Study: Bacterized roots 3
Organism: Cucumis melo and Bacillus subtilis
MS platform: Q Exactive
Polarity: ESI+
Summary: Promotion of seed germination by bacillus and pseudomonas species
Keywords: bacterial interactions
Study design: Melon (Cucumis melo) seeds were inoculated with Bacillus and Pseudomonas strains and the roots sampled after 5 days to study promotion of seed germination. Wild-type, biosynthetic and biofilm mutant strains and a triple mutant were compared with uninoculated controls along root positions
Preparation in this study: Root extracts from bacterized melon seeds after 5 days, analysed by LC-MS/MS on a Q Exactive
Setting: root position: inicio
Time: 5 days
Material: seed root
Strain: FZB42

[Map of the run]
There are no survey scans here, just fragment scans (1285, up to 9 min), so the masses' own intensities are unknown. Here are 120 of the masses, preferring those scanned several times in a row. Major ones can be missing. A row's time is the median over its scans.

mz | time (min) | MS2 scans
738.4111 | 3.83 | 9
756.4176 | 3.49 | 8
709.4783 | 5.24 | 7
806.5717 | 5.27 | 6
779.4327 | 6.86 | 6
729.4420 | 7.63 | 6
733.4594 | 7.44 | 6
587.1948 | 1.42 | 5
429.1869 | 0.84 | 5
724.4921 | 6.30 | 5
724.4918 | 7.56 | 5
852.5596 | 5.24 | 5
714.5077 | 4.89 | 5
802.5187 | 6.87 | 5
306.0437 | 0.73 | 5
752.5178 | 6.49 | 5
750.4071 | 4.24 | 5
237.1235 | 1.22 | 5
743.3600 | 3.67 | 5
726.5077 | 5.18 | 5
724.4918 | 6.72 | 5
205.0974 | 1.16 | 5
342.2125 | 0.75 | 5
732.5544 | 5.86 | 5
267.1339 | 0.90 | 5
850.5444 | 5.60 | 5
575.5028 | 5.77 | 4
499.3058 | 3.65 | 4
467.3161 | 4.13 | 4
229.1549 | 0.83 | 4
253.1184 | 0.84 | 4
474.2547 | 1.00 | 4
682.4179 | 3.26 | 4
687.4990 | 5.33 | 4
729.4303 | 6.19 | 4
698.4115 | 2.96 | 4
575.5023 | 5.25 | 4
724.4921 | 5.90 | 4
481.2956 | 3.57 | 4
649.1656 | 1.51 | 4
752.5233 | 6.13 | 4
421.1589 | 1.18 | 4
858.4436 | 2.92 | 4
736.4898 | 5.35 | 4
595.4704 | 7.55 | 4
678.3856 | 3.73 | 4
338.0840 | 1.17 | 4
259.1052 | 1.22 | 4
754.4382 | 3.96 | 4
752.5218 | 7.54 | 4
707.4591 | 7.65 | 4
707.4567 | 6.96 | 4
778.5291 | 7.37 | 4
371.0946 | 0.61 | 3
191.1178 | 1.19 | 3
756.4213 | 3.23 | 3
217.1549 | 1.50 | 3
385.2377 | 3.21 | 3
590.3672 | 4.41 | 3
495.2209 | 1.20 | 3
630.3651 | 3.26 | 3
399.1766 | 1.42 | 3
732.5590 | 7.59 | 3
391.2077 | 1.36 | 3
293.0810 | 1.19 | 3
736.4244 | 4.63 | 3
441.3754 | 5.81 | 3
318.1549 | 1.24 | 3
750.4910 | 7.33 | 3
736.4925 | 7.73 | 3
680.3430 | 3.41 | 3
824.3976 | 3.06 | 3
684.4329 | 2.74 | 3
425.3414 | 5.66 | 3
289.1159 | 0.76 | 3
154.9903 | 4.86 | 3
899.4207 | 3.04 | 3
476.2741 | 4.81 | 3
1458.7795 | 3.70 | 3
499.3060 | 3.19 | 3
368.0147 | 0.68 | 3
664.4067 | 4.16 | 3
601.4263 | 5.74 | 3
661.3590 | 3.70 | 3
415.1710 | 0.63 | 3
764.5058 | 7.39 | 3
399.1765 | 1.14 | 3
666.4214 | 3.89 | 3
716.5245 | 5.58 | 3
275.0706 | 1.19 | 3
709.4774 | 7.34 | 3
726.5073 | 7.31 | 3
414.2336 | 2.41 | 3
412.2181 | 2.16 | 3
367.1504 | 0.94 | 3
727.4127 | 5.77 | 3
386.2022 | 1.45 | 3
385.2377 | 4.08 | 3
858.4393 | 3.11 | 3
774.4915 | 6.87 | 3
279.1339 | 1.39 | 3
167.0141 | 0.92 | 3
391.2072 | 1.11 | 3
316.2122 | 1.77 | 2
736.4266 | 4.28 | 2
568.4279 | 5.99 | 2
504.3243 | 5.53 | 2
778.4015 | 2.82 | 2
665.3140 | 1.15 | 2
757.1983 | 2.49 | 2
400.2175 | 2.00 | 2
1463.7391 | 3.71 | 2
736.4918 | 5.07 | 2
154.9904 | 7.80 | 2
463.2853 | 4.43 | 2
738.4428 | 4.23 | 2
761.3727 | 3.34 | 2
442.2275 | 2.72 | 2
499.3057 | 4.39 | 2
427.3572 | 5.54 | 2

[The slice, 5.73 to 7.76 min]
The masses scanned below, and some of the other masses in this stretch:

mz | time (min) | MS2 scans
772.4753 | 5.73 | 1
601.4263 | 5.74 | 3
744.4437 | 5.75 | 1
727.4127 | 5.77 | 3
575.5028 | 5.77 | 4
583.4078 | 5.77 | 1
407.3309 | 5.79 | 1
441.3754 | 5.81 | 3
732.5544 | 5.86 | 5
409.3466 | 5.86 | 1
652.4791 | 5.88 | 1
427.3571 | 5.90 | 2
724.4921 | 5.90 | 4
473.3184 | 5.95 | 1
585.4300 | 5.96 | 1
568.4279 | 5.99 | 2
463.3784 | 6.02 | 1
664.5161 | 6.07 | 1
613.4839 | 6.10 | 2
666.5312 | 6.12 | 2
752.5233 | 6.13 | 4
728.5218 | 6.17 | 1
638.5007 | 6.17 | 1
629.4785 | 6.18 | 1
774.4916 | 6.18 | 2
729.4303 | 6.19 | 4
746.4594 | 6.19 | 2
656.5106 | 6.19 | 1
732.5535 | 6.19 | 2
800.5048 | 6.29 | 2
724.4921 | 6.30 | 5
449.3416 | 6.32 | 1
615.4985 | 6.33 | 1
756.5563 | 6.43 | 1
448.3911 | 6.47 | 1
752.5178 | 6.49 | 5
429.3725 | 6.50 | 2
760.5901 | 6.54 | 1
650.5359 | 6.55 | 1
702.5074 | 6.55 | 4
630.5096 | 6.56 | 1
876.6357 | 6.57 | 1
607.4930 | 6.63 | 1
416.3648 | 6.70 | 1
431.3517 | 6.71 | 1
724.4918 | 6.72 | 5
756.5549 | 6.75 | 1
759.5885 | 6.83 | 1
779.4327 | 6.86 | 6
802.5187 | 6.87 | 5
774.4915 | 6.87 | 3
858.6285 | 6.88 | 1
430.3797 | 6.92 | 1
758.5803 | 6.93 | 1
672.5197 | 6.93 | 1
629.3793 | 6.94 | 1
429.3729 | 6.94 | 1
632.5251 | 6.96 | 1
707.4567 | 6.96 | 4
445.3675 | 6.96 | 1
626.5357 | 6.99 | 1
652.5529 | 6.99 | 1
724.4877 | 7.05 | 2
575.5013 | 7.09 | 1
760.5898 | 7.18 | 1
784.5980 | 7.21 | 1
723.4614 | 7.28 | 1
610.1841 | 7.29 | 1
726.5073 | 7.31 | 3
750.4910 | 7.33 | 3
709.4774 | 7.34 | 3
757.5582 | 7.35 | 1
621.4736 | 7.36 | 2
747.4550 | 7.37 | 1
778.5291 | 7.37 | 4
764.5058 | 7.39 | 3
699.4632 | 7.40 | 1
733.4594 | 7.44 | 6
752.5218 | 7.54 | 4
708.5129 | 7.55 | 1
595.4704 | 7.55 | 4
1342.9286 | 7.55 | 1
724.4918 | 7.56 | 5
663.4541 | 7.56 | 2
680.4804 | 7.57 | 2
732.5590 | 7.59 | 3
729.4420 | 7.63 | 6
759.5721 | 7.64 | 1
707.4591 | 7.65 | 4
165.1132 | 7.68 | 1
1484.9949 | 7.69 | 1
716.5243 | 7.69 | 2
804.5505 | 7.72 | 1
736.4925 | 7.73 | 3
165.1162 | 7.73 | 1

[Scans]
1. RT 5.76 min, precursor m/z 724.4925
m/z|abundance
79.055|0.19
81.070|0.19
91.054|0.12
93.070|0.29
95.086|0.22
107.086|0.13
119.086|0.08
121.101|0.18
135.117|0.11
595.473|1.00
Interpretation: Best ion formula, uncertain: C40H71NO8P+. Confidence 0.86.
Peak assignments:
- 135.117 C10H15+
- 121.101 C9H13+
- 119.086 C9H11+
- 107.086 C8H11+
- 95.086 C7H11+
- 93.070 C7H9+
- 91.054 C7H7+
- 81.070 C6H9+
- 79.055 C6H7+

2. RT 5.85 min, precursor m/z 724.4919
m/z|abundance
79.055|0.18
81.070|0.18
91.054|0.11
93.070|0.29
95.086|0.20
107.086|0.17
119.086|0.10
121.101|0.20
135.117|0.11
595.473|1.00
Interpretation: Best ion formula, uncertain: C40H71NO8P+. Confidence 0.86.
Peak assignments:
- 135.117 C10H15+
- 121.101 C9H13+
- 119.086 C9H11+
- 107.086 C8H11+
- 95.086 C7H11+
- 93.070 C7H9+
- 91.054 C7H7+
- 81.070 C6H9+
- 79.055 C6H7+

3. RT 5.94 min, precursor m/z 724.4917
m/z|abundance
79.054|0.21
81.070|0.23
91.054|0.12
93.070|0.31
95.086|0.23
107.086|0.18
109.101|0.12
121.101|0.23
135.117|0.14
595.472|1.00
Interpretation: Best ion formula, uncertain: C40H71NO8P+. Confidence 0.86.
Peak assignments:
- 135.117 C10H15+
- 121.101 C9H13+
- 109.101 C8H13+
- 107.086 C8H11+
- 95.086 C7H11+
- 93.070 C7H9+
- 91.054 C7H7+
- 81.070 C6H9+
- 79.054 C6H7+

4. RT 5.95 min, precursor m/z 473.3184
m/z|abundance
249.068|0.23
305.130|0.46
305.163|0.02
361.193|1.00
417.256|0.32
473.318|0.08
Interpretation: Ion C29H46O3P+, likely [M+H]+ of C29H45O3P; structure open. Confidence 0.92. Class: Benzene and substituted derivatives.
Chance of each structure for C29H45O3P [M+H]+:
- CC(C)(C)c1ccc(OP(C)(=O)Oc2ccc(C(C)(C)C)cc2C(C)(C)C)c(C(C)(C)C)c1, p=0.25
- bis(2,4-ditert-butylphenyl) methyl phosphite, COP(Oc1ccc(C(C)(C)C)cc1C(C)(C)C)Oc1ccc(C(C)(C)C)cc1C(C)(C)C, p=0.14
- Cc1cc(C(C)(C)C)c(OP(O)Oc2ccc(C(C)(C)C)cc2C(C)(C)C)c(C(C)(C)C)c1, p=0.11
- none of these, p=0.50
Peak assignments:
- 473.318 C29H46O3P+ (precursor)
- 417.256 C25H38O3P+ (C4H8 lost)
- 361.193 C21H30O3P+
- 305.130 C17H22O3P+
- 249.068 C13H14O3P+

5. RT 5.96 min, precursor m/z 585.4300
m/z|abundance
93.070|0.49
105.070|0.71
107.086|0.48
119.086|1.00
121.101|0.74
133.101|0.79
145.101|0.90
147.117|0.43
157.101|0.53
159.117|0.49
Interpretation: C40H56O3, [M+H]+: Antheraxanthin or an isomer (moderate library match). CC(C=CC=C(C)C=CC1=C(C)CC(O)CC1(C)C)=CC=CC=C(C)C=CC=C(C)C=CC12OC1(C)CC(O)CC2(C)C. (Prenol lipids).
Peak assignments:
- 159.117 C12H15+
- 157.101 C12H13+
- 147.117 C11H15+
- 145.101 C11H13+
- 133.101 C10H13+
- 121.101 C9H13+
- 119.086 C9H11+
- 107.086 C8H11+
- 105.070 C8H9+
- 93.070 C7H9+

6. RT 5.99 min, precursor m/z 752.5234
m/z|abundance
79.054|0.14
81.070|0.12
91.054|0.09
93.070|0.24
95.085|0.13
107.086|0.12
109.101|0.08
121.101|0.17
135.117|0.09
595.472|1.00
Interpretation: Tentatively CCC=CCC=CCC=CCC=CCCCCC(=O)OC(COC(=O)CCCCCCCC=CCC=CCCCCCC)COP(=O)(O)OCC or a related isomer (C42H71O8P, [M+NH4]+). Confidence 0.52.
Peak assignments:
- 135.117 C10H15+
- 121.101 C9H13+
- 109.101 C8H13+
- 107.086 C8H11+
- 95.085 C7H11+
- 93.070 C7H9+
- 91.054 C7H7+
- 81.070 C6H9+
- 79.054 C6H7+

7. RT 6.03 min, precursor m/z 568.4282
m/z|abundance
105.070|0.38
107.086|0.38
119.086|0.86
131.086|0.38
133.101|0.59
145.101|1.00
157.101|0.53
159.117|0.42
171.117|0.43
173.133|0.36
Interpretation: Fragments with one fitting formula: 173.133 C13H17+, 171.117 C13H15+, 159.117 C12H15+, 157.101 C12H13+, 145.101 C11H13+, 133.101 C10H13+, 131.086 C10H11+, 119.086 C9H11+, 107.086 C8H11+, 105.070 C8H9+. Tentative formulas, best first: C36H59NO2P+, score 0.15.

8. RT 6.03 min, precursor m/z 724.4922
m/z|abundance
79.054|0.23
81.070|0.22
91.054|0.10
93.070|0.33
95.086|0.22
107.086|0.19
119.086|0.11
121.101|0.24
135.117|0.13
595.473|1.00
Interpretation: Best ion formula, uncertain: C40H71NO8P+. Confidence 0.86.
Peak assignments:
- 135.117 C10H15+
- 121.101 C9H13+
- 119.086 C9H11+
- 107.086 C8H11+
- 95.086 C7H11+
- 93.070 C7H9+
- 91.054 C7H7+
- 81.070 C6H9+
- 79.054 C6H7+

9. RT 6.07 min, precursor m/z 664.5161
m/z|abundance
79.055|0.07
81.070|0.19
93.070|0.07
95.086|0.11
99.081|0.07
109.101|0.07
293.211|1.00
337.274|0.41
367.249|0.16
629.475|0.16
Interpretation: Best ion formula, uncertain: C39H70NO7+.
Peak assignments:
- 367.249 C21H35O5+
- 337.274 C21H37O3+
- 293.211 C18H29O3+
- 109.101 C8H13+
- 99.081 C6H11O+
- 95.086 C7H11+
- 93.070 C7H9+
- 81.070 C6H9+
- 79.055 C6H7+

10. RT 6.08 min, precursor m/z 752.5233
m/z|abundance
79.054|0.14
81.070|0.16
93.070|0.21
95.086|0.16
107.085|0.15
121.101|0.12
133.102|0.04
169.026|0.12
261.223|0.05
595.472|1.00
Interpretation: Tentatively CCC=CCC=CCC=CCC=CCCCCC(=O)OC(COC(=O)CCCCCCCC=CCC=CCCCCCC)COP(=O)(O)OCC or a related isomer (C42H71O8P, [M+NH4]+). Confidence 0.52.
Peak assignments:
- 169.026 C4H10O5P+
- 133.102 C10H13+
- 121.101 C9H13+
- 107.085 C8H11+
- 95.086 C7H11+
- 93.070 C7H9+
- 81.070 C6H9+
- 79.054 C6H7+

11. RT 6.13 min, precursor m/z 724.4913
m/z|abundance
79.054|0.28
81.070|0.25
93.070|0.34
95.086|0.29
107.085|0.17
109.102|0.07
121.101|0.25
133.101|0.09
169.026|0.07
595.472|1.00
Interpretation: [M+NH4]+ of C40H67O8P; probably CCC=CCC=CCC=CCCCCCCCC(=O)OCC(COP(=O)(O)OC)OC(=O)CCCCCCCC=CCC=CCC=CCC or a near isomer. Confidence 0.79.
Peak assignments:
- 169.026 C4H10O5P+
- 133.101 C10H13+
- 121.101 C9H13+
- 109.102 C8H13+
- 107.085 C8H11+
- 95.086 C7H11+
- 93.070 C7H9+
- 81.070 C6H9+
- 79.054 C6H7+

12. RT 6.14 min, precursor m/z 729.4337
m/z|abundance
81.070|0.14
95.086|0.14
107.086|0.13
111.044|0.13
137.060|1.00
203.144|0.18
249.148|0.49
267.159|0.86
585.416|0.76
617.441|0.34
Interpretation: Fragments with one fitting formula: 111.044 C6H7O2+, 107.086 C8H11+, 95.086 C7H11+, 81.070 C6H9+. Tentative formulas, best first: C38H66O11P+, score 0.19.

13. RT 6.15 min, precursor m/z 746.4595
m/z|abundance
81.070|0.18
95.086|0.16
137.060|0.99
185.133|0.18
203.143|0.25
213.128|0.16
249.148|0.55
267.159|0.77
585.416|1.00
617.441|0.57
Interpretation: Fragments with one fitting formula: 95.086 C7H11+, 81.070 C6H9+. Tentative formulas, best first: C38H69NO11P+, score 0.17.

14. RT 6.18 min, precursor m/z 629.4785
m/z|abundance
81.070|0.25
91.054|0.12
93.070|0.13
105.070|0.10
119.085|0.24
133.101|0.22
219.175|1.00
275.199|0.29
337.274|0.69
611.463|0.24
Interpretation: Best ion formula, uncertain: C39H65O6+. Another ion of the same compound would help confirm this. Confidence 0.67.
Peak assignments:
- 337.274 C21H37O3+
- 275.199 C18H27O2+
- 219.175 C15H23O+
- 133.101 C10H13+
- 119.085 C9H11+
- 105.070 C8H9+
- 93.070 C7H9+
- 91.054 C7H7+
- 81.070 C6H9+

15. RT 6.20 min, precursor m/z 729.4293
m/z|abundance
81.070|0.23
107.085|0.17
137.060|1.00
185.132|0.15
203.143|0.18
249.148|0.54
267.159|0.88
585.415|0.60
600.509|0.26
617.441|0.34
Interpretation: Fragments with one fitting formula: 107.085 C8H11+, 81.070 C6H9+.

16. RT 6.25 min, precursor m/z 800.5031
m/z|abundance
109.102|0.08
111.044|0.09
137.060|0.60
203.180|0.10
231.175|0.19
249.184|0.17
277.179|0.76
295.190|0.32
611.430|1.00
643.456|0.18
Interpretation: Fragments with one fitting formula: 109.102 C8H13+.

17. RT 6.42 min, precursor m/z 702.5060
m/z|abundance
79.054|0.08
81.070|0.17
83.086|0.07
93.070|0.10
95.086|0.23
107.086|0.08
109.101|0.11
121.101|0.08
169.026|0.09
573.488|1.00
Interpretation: Ion formula C38H73NO8P+; adduct and structure open. Confidence 0.99. Class: Glycerophospholipids.
Peak assignments:
- 573.488 C37H65O4+
- 169.026 C4H10O5P+
- 121.101 C9H13+
- 109.101 C8H13+
- 107.086 C8H11+
- 95.086 C7H11+
- 93.070 C7H9+
- 83.086 C6H11+
- 81.070 C6H9+
- 79.054 C6H7+

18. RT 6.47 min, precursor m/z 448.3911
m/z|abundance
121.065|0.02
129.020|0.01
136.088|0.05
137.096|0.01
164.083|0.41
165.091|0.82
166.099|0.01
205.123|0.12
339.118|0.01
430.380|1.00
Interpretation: Losses from the precursor: H2O to 430.380. Tentative formulas, best first: C27H50N3O2+, score 0.80. Top candidate: [M+H]+ of C27H49N3O2. Assuming C27H50N3O2+: assigned product ions: 430.380 C27H48N3O+, 205.123 C13H17O2+, 165.091 C10H13O2+.

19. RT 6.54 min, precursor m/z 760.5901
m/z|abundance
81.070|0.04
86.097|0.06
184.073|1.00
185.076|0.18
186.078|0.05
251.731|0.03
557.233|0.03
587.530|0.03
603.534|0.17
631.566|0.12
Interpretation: Lipid: PC 34:1 (C42H82NO8P, [M+H]+).
Peak assignments:
- 631.566 C41H75O4+
- 603.534 C39H71O4+
- 184.073 C5H15NO4P+
- 86.097 C5H12N+

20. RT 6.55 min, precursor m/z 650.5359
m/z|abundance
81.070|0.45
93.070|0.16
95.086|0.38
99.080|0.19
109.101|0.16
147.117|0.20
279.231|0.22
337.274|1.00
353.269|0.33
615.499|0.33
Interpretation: Ion C39H72NO6+, likely [M+NH4]+ of C39H68O6; structure open. Confidence 0.98. Class: Glycerolipids.
Peak assignments:
- 615.499 C39H67O5+ (H2O + NH3 lost)
- 353.269 C21H37O4+
- 337.274 C21H37O3+
- 279.231 C18H31O2+
- 147.117 C11H15+
- 109.101 C8H13+
- 99.080 C6H11O+
- 95.086 C7H11+
- 93.070 C7H9+
- 81.070 C6H9+

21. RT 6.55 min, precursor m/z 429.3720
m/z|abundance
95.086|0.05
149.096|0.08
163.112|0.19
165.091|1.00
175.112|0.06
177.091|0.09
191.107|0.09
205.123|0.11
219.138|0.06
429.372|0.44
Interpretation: Ion formula C29H49O2+; adduct and structure open. Confidence 0.99. Class: Prenol lipids.
Peak assignments:
- 429.372 C29H49O2+ (precursor)
- 219.138 C14H19O2+
- 205.123 C13H17O2+
- 191.107 C12H15O2+
- 177.091 C11H13O2+
- 175.112 C12H15O+
- 165.091 C10H13O2+
- 163.112 C11H15O+
- 149.096 C10H13O+
- 95.086 C7H11+

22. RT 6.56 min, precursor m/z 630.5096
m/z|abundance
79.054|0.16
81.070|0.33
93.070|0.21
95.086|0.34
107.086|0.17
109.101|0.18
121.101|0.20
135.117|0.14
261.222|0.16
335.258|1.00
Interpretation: diacylglycerol; DG 18:3_18:3; C39H64O5; [M+NH4]+.
Peak assignments:
- 335.258 C21H35O3+
- 261.222 C18H29O+
- 135.117 C10H15+
- 121.101 C9H13+
- 109.101 C8H13+
- 107.086 C8H11+
- 95.086 C7H11+
- 93.070 C7H9+
- 81.070 C6H9+
- 79.054 C6H7+

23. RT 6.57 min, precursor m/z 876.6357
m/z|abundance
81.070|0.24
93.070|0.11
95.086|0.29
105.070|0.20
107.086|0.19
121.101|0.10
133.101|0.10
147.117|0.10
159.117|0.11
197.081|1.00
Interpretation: Fragments with one fitting formula: 159.117 C12H15+, 147.117 C11H15+, 133.101 C10H13+, 121.101 C9H13+, 107.086 C8H11+, 105.070 C8H9+, 95.086 C7H11+, 93.070 C7H9+, 81.070 C6H9+.

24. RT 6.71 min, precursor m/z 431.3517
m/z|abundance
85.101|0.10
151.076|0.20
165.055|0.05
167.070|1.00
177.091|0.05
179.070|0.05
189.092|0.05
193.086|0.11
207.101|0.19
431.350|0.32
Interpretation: Ion formula C28H47O3+; adduct and structure open. Confidence 0.99.
Peak assignments:
- 431.350 C28H47O3+ (precursor)
- 207.101 C12H15O3+
- 193.086 C11H13O3+
- 189.092 C12H13O2+
- 179.070 C10H11O3+
- 177.091 C11H13O2+
- 167.070 C9H11O3+
- 165.055 C9H9O3+
- 151.076 C9H11O2+
- 85.101 C6H13+

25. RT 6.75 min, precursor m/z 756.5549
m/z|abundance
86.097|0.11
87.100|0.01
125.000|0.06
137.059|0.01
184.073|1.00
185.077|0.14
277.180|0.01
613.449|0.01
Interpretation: PC 34:3, C42H78NO8P, [M+H]+; phosphatidylcholine by its class-specific fragments. Sum composition; the individual chains are not resolved.
Peak assignments:
- 184.073 C5H15NO4P+
- 125.000 C2H6O4P+
- 86.097 C5H12N+

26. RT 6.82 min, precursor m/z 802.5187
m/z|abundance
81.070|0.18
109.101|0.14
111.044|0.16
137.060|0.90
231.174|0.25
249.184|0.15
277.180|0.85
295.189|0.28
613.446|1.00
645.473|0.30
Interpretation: Fragments with one fitting formula: 111.044 C6H7O2+, 109.101 C8H13+, 81.070 C6H9+.

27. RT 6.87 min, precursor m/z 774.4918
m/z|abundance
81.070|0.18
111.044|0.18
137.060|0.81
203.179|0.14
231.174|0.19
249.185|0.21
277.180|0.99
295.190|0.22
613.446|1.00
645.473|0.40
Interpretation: Fragments with one fitting formula: 81.070 C6H9+.

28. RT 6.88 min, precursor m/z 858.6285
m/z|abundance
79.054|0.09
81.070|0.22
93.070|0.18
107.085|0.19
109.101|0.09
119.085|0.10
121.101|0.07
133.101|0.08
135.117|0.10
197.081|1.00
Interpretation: Fragments with one fitting formula: 135.117 C10H15+, 133.101 C10H13+, 121.101 C9H13+, 119.085 C9H11+, 109.101 C8H13+, 107.085 C8H11+, 93.070 C7H9+, 81.070 C6H9+, 79.054 C6H7+.

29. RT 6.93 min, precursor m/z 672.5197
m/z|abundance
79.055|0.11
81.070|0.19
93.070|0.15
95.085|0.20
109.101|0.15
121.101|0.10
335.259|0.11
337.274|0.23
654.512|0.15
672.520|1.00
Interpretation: Best ion formula, uncertain: C41H70NO6+. Confidence 0.55.
Peak assignments:
- 672.520 C41H70NO6+ (precursor)
- 654.512 C41H68NO5+ (H2O lost)
- 337.274 C21H37O3+
- 335.259 C21H35O3+
- 121.101 C9H13+
- 109.101 C8H13+
- 95.085 C7H11+
- 93.070 C7H9+
- 81.070 C6H9+
- 79.055 C6H7+

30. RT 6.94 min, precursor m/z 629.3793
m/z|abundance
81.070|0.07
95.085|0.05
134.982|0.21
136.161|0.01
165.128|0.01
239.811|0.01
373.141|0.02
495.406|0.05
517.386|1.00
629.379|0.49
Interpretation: Fragments with one fitting formula: 95.085 C7H11+, 81.070 C6H9+. Tentative formulas, best first: C31H59NaO9P+, score 0.32.

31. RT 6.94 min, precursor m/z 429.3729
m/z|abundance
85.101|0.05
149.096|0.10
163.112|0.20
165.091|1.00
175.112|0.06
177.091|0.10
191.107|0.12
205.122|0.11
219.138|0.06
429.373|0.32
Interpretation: Ion formula C29H49O2+; adduct and structure open. Confidence 0.99. Class: Prenol lipids.
Peak assignments:
- 429.373 C29H49O2+ (precursor)
- 219.138 C14H19O2+
- 205.122 C13H17O2+
- 191.107 C12H15O2+
- 177.091 C11H13O2+
- 175.112 C12H15O+
- 165.091 C10H13O2+
- 163.112 C11H15O+
- 149.096 C10H13O+
- 85.101 C6H13+

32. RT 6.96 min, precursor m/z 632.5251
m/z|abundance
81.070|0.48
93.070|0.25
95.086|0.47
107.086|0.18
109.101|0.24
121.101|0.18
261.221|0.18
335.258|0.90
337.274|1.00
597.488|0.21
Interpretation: Fragments are those of a diacylglycerol. Mass fits DG 18:2_18:3, C39H66O5, as [M+NH4]+.
Peak assignments:
- 597.488 C39H65O4+ (H2O + NH3 lost)
- 337.274 C21H37O3+
- 335.258 C21H35O3+
- 261.221 C18H29O+
- 121.101 C9H13+
- 109.101 C8H13+
- 107.086 C8H11+
- 95.086 C7H11+
- 93.070 C7H9+
- 81.070 C6H9+

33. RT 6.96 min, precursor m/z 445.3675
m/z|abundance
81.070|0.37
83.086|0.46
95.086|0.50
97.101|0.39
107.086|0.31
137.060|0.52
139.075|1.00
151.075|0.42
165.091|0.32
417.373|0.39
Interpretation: Ion formula C29H49O3+; adduct and structure open. Confidence 0.98.
Peak assignments:
- 417.373 C28H49O2+ (CO lost)
- 165.091 C10H13O2+
- 151.075 C9H11O2+
- 139.075 C8H11O2+
- 137.060 C8H9O2+
- 107.086 C8H11+
- 97.101 C7H13+
- 95.086 C7H11+
- 83.086 C6H11+
- 81.070 C6H9+

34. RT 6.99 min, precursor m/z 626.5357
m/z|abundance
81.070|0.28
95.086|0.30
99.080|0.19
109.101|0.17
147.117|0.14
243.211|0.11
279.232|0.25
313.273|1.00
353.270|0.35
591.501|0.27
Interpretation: Best ion formula, uncertain: C37H72NO6+.
Peak assignments:
- 353.270 C21H37O4+
- 313.273 C19H37O3+
- 279.232 C18H31O2+
- 243.211 C18H27+
- 147.117 C11H15+
- 109.101 C8H13+
- 99.080 C6H11O+
- 95.086 C7H11+
- 81.070 C6H9+

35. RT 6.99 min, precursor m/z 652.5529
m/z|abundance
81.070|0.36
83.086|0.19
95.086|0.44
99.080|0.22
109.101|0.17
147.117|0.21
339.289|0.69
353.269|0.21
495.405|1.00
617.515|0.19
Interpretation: Best ion formula, uncertain: C39H74NO6+.
Peak assignments:
- 617.515 C39H69O5+ (H2O + NH3 lost)
- 495.405 C30H55O5+
- 353.269 C21H37O4+
- 339.289 C21H39O3+
- 147.117 C11H15+
- 109.101 C8H13+
- 99.080 C6H11O+
- 95.086 C7H11+
- 83.086 C6H11+
- 81.070 C6H9+

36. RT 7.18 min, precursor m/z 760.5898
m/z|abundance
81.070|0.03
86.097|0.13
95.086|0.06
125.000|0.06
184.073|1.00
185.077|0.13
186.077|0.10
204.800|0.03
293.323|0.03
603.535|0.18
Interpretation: phosphatidylcholine; PC 34:1; C42H82NO8P; [M+H]+.
Peak assignments:
- 603.535 C39H71O4+
- 184.073 C5H15NO4P+
- 125.000 C2H6O4P+
- 95.086 C7H11+
- 86.097 C5H12N+

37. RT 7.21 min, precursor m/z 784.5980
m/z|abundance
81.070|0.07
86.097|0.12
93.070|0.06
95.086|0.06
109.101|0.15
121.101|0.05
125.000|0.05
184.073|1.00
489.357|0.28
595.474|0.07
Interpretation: Fragments with one fitting formula: 121.101 C9H13+, 109.101 C8H13+, 95.086 C7H11+, 93.070 C7H9+, 86.097 C5H12N+, 81.070 C6H9+.

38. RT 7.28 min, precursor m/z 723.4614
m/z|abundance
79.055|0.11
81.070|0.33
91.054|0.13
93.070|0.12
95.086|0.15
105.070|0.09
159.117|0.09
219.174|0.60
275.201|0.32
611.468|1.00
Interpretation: Fragments with one fitting formula: 159.117 C12H15+, 105.070 C8H9+, 95.086 C7H11+, 93.070 C7H9+, 91.054 C7H7+, 81.070 C6H9+, 79.055 C6H7+.

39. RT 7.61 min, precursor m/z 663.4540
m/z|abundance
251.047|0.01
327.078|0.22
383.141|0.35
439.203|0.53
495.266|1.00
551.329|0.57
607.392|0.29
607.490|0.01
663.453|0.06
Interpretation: [M+H]+ of Tris(2,4-di-tert-butylphenyl)phosphate (C42H63O4P); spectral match. CC(C)(C)c1cc(C(C)(C)C)ccc1OP(=O)(Oc1ccc(C(C)(C)C)cc1C(C)(C)C)Oc1ccc(C(C)(C)C)cc1C(C)(C)C. Compound class: Organic acids and derivatives > Organic phosphoric acids and derivatives.
Peak assignments:
- 663.453 C42H64O4P+ (precursor)
- 607.392 C38H56O4P+ (C4H8 lost)
- 551.329 C34H48O4P+
- 495.266 C30H40O4P+
- 439.203 C26H32O4P+
- 383.141 C22H24O4P+

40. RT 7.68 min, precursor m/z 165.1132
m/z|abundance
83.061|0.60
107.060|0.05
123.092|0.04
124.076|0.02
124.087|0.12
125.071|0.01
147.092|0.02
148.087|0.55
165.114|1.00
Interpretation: Ion formula C8H13N4+; adduct and structure open. Confidence 1.00.
Peak assignments:
- 165.114 C8H13N4+ (precursor)
- 148.087 C8H10N3+ (NH3 lost)
- 124.087 C6H10N3+ (C2H3N lost)
- 123.092 C7H11N2+ (CH2N2 lost)
- 107.060 C6H7N2+ (C2H6N2 lost)
- 83.061 C4H7N2+ (C4H6N2 lost)

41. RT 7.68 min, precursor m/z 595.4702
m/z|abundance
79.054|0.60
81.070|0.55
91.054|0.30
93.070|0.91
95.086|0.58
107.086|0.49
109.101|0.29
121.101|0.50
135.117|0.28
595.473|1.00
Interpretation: Ion formula C39H63O4+; adduct and structure open. Confidence 1.00. Class: Glycerolipids.
Peak assignments:
- 595.473 C39H63O4+ (precursor)
- 135.117 C10H15+
- 121.101 C9H13+
- 109.101 C8H13+
- 107.086 C8H11+
- 95.086 C7H11+
- 93.070 C7H9+
- 91.054 C7H7+
- 81.070 C6H9+
- 79.054 C6H7+

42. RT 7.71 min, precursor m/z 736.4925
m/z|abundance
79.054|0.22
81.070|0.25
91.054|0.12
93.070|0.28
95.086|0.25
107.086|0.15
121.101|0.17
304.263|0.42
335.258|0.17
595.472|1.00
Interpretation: Ion formula C41H71NO8P+; adduct and structure open. Confidence 1.00. Class: Glycerophospholipids.
Peak assignments:
- 595.472 C39H63O4+
- 335.258 C21H35O3+
- 304.263 C20H34NO+
- 121.101 C9H13+
- 107.086 C8H11+
- 95.086 C7H11+
- 93.070 C7H9+
- 91.054 C7H7+
- 81.070 C6H9+
- 79.054 C6H7+

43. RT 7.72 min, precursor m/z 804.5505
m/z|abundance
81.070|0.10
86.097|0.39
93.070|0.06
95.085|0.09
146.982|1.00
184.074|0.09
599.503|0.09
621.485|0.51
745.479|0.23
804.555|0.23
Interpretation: Ion C44H80NNaO8P+, likely [M+Na]+ of C44H80NO8P; structure open. Confidence 0.94. Class: Glycerophospholipids.
Peak assignments:
- 804.555 C44H80NNaO8P+ (precursor)
- 745.479 C41H71NaO8P+ (C3H9N lost)
- 146.982 C2H5NaO4P+
- 95.085 C7H11+
- 93.070 C7H9+
- 86.097 C5H12N+
- 81.070 C6H9+

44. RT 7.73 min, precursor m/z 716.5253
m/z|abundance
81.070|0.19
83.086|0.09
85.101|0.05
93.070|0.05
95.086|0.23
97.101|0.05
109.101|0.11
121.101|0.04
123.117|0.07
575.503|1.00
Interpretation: Lipid: PE 34:2 (C39H74NO8P, [M+H]+).
Peak assignments:
- 575.503 C37H67O4+
- 123.117 C9H15+
- 121.101 C9H13+
- 109.101 C8H13+
- 97.101 C7H13+
- 95.086 C7H11+
- 93.070 C7H9+
- 85.101 C6H13+
- 83.086 C6H11+
- 81.070 C6H9+

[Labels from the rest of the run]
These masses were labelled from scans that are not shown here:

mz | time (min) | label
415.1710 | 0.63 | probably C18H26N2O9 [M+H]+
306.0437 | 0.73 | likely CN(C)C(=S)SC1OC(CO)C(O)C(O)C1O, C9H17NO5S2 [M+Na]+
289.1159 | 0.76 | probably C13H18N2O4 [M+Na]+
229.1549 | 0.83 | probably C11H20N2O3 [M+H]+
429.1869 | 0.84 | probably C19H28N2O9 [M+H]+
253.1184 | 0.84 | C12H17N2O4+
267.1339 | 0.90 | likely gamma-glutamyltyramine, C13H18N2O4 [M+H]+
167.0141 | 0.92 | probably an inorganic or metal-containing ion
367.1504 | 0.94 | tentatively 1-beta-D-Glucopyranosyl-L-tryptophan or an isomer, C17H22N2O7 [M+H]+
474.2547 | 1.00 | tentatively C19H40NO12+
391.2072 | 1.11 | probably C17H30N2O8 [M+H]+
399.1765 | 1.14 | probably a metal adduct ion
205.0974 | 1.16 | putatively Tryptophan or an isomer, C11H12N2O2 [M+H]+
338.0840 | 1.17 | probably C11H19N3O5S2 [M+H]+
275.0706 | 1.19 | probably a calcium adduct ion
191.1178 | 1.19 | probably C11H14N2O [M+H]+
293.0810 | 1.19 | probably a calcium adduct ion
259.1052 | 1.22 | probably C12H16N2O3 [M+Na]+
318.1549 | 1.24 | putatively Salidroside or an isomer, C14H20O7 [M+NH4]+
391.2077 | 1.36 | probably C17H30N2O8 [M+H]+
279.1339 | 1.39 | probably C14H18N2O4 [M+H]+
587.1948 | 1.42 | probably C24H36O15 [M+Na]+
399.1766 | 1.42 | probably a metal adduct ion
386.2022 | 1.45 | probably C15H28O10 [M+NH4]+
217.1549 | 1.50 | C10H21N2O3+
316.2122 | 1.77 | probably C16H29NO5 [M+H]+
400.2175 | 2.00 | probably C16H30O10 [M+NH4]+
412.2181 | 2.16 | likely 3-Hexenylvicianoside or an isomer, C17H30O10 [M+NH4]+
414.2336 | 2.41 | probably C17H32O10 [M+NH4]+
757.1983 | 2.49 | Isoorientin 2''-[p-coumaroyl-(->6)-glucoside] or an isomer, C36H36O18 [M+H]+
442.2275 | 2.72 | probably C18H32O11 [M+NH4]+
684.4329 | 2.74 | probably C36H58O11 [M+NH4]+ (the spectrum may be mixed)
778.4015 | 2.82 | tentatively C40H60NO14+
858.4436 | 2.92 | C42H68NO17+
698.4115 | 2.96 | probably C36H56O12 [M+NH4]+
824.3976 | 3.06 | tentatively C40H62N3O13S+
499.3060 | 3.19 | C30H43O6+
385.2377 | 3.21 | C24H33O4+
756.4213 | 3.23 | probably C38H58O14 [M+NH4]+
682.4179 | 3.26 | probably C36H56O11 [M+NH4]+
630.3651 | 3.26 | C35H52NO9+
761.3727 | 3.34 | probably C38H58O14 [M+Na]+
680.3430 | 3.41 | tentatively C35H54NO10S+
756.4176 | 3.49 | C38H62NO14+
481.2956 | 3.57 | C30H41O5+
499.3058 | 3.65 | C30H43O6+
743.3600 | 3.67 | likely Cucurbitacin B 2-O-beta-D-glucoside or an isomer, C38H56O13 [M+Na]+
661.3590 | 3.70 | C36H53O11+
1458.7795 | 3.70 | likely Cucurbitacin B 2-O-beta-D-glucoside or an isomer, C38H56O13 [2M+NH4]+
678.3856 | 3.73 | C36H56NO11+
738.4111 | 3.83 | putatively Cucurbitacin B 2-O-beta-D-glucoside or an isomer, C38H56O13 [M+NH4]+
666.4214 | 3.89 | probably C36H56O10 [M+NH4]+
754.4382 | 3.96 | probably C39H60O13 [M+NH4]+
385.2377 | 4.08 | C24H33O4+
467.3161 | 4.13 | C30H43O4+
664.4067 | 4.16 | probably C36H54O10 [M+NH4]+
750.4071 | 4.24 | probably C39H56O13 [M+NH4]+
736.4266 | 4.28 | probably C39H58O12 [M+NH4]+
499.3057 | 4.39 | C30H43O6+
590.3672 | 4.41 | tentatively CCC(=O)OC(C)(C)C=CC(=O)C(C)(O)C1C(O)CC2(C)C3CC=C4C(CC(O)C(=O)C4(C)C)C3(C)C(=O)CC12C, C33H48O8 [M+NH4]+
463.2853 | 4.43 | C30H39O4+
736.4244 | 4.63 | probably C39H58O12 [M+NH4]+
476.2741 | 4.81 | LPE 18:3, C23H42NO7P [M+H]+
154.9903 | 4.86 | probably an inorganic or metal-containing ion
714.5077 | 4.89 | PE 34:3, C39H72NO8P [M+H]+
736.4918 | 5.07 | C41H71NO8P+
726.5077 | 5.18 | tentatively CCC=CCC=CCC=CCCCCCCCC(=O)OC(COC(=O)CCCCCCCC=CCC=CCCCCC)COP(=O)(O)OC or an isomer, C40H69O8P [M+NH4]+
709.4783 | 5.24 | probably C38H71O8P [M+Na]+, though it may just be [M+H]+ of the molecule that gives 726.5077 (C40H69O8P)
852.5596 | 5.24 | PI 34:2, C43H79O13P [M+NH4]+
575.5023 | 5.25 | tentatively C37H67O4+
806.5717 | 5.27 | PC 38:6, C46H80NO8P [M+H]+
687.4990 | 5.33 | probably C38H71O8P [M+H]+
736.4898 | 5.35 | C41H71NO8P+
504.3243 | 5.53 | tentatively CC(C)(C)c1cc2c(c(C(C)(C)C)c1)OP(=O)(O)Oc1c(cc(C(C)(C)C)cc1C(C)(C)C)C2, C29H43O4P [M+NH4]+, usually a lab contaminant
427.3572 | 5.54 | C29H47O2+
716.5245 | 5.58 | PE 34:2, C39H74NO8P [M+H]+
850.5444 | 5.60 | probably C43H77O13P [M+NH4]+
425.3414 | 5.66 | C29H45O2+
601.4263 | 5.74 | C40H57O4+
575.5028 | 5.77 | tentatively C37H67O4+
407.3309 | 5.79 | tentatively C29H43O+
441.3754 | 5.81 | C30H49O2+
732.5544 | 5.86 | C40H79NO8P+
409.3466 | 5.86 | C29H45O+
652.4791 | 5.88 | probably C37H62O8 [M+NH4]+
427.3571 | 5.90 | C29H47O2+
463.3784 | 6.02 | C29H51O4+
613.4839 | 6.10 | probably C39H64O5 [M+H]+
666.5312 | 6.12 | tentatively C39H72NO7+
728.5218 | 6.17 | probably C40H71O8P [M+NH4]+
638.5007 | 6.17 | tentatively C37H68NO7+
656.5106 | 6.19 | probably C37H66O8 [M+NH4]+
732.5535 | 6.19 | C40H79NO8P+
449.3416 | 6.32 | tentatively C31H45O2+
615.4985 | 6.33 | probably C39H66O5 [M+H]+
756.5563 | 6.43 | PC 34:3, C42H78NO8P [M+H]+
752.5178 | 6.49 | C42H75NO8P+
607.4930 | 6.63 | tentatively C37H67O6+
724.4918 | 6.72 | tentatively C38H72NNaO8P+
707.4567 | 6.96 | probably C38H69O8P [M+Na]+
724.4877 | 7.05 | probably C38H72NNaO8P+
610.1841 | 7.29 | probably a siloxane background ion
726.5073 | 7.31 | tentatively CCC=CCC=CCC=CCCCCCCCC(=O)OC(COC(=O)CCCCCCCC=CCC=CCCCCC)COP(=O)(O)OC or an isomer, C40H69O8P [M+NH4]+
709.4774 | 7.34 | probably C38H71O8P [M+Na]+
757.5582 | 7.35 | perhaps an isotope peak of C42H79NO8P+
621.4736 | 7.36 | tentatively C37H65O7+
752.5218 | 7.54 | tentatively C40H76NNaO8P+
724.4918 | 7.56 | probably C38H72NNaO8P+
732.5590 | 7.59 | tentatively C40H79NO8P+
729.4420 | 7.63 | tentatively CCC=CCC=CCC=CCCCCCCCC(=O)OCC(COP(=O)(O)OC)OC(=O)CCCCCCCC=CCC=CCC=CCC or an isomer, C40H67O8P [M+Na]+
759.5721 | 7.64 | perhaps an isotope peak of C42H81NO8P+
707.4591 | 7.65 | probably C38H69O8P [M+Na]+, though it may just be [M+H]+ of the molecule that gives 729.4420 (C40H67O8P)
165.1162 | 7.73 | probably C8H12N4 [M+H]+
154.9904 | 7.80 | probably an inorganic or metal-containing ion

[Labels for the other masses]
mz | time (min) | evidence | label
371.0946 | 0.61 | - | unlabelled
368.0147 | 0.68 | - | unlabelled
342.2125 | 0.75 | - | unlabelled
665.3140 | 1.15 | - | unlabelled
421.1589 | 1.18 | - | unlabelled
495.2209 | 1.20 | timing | probably [2M+Na]+ of the molecule that gives 259.1052 (C12H16N2O3)
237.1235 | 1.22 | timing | probably [M+H]+ of the molecule that gives 259.1052 (C12H16N2O3)
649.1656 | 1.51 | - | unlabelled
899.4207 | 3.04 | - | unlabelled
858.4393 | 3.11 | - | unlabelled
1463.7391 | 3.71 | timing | probably [2M+Na]+ of the molecule that gives 1458.7795 (likely Cucurbitacin B 2-O-beta-D-glucoside or an isomer)
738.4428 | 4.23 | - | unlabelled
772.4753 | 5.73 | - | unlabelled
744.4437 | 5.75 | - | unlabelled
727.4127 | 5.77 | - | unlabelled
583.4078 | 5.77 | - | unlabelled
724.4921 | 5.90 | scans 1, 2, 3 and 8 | tentatively C40H71NO8P+
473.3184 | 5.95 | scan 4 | probably C29H45O3P [M+H]+
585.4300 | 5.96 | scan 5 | tentatively Antheraxanthin or an isomer, C40H56O3 [M+H]+
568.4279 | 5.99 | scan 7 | unlabelled
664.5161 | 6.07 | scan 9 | tentatively C39H70NO7+
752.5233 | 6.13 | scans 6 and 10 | tentatively CCC=CCC=CCC=CCC=CCCCCC(=O)OC(COC(=O)CCCCCCCC=CCC=CCCCCCC)COP(=O)(O)OCC or an isomer, C42H71O8P [M+NH4]+
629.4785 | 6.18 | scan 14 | tentatively C39H65O6+
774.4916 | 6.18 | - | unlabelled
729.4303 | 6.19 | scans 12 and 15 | unlabelled
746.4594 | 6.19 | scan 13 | unlabelled
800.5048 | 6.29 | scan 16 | unlabelled
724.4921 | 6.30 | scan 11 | likely CCC=CCC=CCC=CCCCCCCCC(=O)OCC(COP(=O)(O)OC)OC(=O)CCCCCCCC=CCC=CCC=CCC or an isomer, C40H67O8P [M+NH4]+
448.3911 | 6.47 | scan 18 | unlabelled
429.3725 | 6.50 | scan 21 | C29H49O2+
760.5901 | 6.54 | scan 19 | PC 34:1, C42H82NO8P [M+H]+
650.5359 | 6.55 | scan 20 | probably C39H68O6 [M+NH4]+
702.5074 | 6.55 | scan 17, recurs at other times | C38H73NO8P+ (perhaps background, or a peak's tail)
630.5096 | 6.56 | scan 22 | DG 18:3_18:3, C39H64O5 [M+NH4]+
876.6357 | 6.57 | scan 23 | unlabelled
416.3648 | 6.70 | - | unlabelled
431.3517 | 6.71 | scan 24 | C28H47O3+
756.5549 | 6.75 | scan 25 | PC 34:3, C42H78NO8P [M+H]+
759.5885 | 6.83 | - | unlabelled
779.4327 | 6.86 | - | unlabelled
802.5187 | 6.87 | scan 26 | unlabelled
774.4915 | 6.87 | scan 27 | unlabelled
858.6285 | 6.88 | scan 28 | unlabelled
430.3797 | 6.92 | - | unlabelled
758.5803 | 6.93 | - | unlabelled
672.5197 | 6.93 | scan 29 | tentatively C41H70NO6+
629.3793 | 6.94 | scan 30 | unlabelled
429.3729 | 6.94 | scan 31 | C29H49O2+
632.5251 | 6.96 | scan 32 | DG 18:2_18:3, C39H66O5 [M+NH4]+
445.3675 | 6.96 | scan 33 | C29H49O3+
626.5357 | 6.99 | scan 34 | tentatively C37H72NO6+
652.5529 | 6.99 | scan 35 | tentatively C39H74NO6+
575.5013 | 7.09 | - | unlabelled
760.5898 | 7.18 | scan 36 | PC 34:1, C42H82NO8P [M+H]+
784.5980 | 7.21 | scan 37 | unlabelled
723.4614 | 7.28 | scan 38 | unlabelled
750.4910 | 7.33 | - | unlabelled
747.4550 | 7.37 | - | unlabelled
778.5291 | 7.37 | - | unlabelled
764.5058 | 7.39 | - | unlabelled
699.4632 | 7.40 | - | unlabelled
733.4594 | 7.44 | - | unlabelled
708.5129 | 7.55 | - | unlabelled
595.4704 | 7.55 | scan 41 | C39H63O4+
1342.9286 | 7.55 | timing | probably [2M+NH4]+ of the molecule that gives 663.4541 (putatively Tris(2,4-di-tert-butylphenyl)phosphate), usually a lab contaminant
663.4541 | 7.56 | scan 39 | putatively Tris(2,4-di-tert-butylphenyl)phosphate, C42H63O4P [M+H]+, usually a lab contaminant
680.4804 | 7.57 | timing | probably [M+NH4]+ of the molecule that gives 663.4541 (putatively Tris(2,4-di-tert-butylphenyl)phosphate), usually a lab contaminant
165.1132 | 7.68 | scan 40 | C8H13N4+
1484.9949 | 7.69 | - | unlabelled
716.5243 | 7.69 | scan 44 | PE 34:2, C39H74NO8P [M+H]+
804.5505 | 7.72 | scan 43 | probably C44H80NO8P [M+Na]+
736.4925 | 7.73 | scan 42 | C41H71NO8P+

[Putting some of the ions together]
- At 1.22 min, 3 masses probably come from one molecule, C12H16N2O3: 259.1052 [M+Na]+, 237.1235 [M+H]+ and 495.2209 [2M+Na]+.
- At 3.70 min, 2 masses probably come from one molecule, likely Cucurbitacin B 2-O-beta-D-glucoside or an isomer (C38H56O13): 1458.7795 [2M+NH4]+ and 1463.7391 [2M+Na]+.
- At 7.56 min, 3 masses probably come from one molecule, putatively Tris(2,4-di-tert-butylphenyl)phosphate (C42H63O4P), usually a lab contaminant: 663.4541 [M+H]+, 680.4804 [M+NH4]+ and 1342.9286 [2M+NH4]+.